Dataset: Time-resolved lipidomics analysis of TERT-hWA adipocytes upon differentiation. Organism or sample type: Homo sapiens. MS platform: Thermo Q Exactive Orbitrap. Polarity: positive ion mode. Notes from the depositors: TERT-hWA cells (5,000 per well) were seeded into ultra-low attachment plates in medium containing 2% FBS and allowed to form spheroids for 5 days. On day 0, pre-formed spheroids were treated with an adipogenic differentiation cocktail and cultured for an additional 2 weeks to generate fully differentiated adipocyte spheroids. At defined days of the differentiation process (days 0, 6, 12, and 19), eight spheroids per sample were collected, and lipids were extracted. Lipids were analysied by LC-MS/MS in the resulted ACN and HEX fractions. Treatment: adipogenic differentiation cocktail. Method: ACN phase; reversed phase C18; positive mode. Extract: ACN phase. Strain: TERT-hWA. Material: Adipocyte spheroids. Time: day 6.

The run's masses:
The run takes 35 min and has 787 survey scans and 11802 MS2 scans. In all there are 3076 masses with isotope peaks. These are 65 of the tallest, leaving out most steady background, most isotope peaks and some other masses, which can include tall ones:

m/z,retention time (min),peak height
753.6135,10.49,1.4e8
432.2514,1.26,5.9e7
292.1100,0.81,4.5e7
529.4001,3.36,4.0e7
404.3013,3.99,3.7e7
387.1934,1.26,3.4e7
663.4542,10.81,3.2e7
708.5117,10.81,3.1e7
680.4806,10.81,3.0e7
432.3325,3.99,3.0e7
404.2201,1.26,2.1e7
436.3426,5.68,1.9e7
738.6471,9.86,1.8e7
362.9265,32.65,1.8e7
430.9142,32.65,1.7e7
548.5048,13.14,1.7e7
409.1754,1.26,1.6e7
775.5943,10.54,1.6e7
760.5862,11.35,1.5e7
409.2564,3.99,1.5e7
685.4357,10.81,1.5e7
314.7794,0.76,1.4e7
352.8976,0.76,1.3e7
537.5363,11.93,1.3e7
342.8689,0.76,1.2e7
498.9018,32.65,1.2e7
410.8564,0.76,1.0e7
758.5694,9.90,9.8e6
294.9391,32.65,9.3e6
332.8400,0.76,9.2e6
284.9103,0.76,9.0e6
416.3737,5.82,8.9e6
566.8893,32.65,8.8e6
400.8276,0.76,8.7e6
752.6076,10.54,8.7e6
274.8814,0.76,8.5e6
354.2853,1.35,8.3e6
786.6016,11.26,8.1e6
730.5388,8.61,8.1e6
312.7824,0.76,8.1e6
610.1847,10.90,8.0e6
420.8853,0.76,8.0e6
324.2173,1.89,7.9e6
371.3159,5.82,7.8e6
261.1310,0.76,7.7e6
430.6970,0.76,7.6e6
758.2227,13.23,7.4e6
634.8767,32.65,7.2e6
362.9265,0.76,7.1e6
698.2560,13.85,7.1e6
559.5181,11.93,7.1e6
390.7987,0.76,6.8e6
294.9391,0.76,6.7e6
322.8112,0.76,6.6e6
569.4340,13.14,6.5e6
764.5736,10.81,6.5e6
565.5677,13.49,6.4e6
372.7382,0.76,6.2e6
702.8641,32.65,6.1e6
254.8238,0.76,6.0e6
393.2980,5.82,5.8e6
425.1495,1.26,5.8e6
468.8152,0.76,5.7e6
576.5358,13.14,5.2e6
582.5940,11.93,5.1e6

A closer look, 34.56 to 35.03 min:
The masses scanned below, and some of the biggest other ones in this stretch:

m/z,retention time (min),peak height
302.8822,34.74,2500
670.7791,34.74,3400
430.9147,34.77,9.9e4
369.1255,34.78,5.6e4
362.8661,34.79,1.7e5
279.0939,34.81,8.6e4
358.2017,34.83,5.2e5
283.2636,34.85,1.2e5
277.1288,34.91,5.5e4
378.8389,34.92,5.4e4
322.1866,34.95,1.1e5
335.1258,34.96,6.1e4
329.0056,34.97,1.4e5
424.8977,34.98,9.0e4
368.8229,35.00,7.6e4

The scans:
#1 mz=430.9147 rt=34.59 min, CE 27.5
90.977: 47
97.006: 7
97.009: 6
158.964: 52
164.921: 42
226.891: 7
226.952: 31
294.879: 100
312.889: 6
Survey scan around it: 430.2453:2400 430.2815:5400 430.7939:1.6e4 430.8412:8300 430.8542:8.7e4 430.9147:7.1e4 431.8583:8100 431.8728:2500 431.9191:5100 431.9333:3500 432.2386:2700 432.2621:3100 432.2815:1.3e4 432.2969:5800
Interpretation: Likely salt cluster ion. Estimated probability 0.80. The spectrum may be mixed.

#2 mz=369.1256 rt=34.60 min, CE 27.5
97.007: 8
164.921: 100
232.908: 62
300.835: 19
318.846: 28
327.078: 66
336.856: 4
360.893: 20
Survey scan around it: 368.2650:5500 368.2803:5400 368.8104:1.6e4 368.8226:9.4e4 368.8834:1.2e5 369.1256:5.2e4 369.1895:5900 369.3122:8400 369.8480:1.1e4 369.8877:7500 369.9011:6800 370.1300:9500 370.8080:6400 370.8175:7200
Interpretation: Ion formula C21H22O4P+; adduct and structure open. A better scan would help confirm this. Some main peaks are unassigned, so the spectrum may be mixed. The spectrum may be mixed.

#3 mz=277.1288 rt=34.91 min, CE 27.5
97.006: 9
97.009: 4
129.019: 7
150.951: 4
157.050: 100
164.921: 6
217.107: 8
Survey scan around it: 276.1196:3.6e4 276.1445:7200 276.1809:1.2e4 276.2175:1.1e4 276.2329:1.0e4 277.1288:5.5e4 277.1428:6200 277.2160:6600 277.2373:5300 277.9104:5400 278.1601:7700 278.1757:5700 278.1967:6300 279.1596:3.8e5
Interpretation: [M+H]+ of C12H20O7, probably Triethyl citrate, CCOC(=O)CC(O)(CC(=O)OCC)C(=O)OCC. Estimated probability 0.83.
Chance of each structure for C12H20O7 [M+H]+:
  Triethyl citrate, CCOC(=O)CC(O)(CC(=O)OCC)C(=O)OCC, p=0.83
  none of these, p=0.17
Peak formulas, by exact mass:
  129.019 C5H5O4+
  157.050 C7H9O4+
  217.107 C10H17O5+ (C2H4O2 lost)

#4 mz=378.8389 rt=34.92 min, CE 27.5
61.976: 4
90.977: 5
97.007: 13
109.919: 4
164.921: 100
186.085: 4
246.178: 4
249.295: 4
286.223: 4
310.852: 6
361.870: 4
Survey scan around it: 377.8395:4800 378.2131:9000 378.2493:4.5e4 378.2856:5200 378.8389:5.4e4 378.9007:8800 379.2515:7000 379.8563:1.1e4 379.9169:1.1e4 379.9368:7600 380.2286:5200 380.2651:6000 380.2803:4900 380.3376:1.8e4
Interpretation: Likely inorganic or metal-containing ion. A better scan would help confirm this. Estimated probability 0.78.

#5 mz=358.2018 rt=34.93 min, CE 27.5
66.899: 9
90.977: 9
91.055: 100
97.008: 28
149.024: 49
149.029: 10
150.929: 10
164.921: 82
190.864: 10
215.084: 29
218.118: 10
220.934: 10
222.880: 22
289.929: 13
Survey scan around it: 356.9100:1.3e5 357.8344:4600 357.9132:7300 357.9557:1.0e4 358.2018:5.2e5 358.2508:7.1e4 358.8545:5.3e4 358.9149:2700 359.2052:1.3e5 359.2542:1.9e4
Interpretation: Ion formula probably C21H28NO4+. A better scan would help confirm this. Some main peaks are unassigned, so the spectrum may be mixed.

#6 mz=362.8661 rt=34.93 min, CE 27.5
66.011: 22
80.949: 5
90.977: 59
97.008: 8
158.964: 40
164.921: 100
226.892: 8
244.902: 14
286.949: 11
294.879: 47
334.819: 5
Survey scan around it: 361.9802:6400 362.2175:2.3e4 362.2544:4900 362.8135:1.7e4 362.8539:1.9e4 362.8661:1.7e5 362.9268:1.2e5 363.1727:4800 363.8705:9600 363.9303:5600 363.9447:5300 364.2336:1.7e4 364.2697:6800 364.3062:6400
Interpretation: Likely inorganic or metal-containing ion. Estimated probability 0.80.

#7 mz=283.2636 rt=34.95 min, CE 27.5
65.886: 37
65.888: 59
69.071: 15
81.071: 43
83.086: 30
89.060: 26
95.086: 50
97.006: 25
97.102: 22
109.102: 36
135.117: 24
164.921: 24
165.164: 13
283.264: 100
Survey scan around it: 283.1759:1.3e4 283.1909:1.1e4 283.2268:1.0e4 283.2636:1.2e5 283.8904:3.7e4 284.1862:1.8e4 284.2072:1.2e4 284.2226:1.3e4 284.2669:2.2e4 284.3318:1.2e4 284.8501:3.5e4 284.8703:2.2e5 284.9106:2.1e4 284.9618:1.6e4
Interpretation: Likely formula C18H34O2 ([M+H]+, ion C18H35O2+). Estimated probability 0.91.
Peak formulas, by exact mass:
  69.071 C5H9+
  81.071 C6H9+
  83.086 C6H11+
  95.086 C7H11+
  97.102 C7H13+
  109.102 C8H13+
  135.117 C10H15+
  165.164 C12H21+
  283.264 C18H35O2+ (precursor)

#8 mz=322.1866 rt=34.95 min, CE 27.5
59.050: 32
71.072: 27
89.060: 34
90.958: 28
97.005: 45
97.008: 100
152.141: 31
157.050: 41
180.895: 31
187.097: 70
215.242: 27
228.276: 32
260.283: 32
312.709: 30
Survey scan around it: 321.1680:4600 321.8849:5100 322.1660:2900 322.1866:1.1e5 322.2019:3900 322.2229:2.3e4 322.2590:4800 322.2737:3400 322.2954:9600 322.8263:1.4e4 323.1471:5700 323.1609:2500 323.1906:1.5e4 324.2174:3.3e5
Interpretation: Ion formula probably C14H28NO7+. This spectrum alone may not be enough to confirm it. Some main peaks are unassigned, so the spectrum may be mixed.

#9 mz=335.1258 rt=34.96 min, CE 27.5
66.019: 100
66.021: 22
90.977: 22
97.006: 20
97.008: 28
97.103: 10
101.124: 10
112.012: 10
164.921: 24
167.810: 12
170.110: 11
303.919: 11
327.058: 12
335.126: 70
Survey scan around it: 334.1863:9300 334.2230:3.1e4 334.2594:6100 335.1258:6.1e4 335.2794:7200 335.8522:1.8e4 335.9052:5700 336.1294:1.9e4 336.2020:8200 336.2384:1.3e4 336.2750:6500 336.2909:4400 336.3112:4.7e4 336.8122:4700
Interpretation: Ion formula C19H20NaO4+; adduct and structure open. This ion alone may not settle the call. Some main peaks are unassigned, so the spectrum may be mixed.

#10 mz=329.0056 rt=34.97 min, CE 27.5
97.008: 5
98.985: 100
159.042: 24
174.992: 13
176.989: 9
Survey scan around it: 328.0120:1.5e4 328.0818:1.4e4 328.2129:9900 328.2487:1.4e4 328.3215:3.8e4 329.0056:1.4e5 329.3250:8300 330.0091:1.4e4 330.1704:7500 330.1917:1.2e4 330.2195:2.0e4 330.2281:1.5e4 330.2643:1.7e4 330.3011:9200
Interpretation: Ion formula probably C9H19Cl3O4P+. The selected precursor is its M+2 isotope peak.

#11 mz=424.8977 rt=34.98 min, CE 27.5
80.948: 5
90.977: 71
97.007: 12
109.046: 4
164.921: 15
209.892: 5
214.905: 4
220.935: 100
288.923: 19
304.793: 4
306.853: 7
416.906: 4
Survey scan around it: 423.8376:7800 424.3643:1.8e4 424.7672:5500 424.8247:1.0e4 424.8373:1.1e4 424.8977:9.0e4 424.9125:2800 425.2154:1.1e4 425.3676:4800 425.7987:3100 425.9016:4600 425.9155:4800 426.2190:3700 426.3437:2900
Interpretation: Likely inorganic or metal-containing ion. A better scan would help confirm this. Estimated probability 0.78.

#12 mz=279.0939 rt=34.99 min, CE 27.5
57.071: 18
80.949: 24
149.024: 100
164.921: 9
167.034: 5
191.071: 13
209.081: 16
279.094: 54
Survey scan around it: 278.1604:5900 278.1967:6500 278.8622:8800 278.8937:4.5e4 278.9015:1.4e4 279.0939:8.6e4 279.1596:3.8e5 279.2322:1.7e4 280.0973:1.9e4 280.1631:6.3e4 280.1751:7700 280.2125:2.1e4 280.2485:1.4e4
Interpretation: Ion formula probably C18H16OP+. Some main peaks are unassigned, so the spectrum may be mixed. The spectrum may be mixed.

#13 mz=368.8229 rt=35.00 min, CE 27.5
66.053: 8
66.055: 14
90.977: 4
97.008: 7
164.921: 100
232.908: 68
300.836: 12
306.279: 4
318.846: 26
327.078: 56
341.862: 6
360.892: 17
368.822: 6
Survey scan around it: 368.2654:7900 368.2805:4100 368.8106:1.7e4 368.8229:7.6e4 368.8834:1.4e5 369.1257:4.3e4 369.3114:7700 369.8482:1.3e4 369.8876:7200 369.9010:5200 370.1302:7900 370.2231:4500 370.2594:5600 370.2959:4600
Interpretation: Likely inorganic or metal-containing ion. Estimated probability 0.80. The spectrum may be mixed.

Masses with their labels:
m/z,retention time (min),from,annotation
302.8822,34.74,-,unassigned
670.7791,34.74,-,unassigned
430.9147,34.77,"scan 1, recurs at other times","probably a salt cluster ion (perhaps background, or a peak's tail)"
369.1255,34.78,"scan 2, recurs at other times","probably C21H22O4P+ (the spectrum may be mixed) (perhaps background, or a peak's tail)"
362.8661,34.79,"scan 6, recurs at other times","probably an inorganic or metal-containing ion (perhaps background, or a peak's tail)"
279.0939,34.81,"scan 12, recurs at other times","tentatively C18H16OP+ (the spectrum may be mixed) (perhaps background, or a peak's tail)"
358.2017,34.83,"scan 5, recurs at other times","tentatively C21H28NO4+ (the spectrum may be mixed) (perhaps background, or a peak's tail)"
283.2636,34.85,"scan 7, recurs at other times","probably C18H34O2 [M+H]+ (perhaps background, or a peak's tail)"
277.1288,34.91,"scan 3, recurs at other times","likely Triethyl citrate, C12H20O7 [M+H]+, usually a lab contaminant (perhaps background, or a peak's tail)"
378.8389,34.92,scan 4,probably an inorganic or metal-containing ion
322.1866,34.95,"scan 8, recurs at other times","tentatively C14H28NO7+ (the spectrum may be mixed) (perhaps background, or a peak's tail)"
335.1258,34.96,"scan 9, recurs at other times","probably C19H20NaO4+ (the spectrum may be mixed) (perhaps background, or a peak's tail)"
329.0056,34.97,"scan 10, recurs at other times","perhaps an isotope peak of C9H19Cl3O4P+ (perhaps background, or a peak's tail)"
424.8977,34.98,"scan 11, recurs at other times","probably an inorganic or metal-containing ion (perhaps background, or a peak's tail)"
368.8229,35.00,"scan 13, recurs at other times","probably an inorganic or metal-containing ion (perhaps background, or a peak's tail)"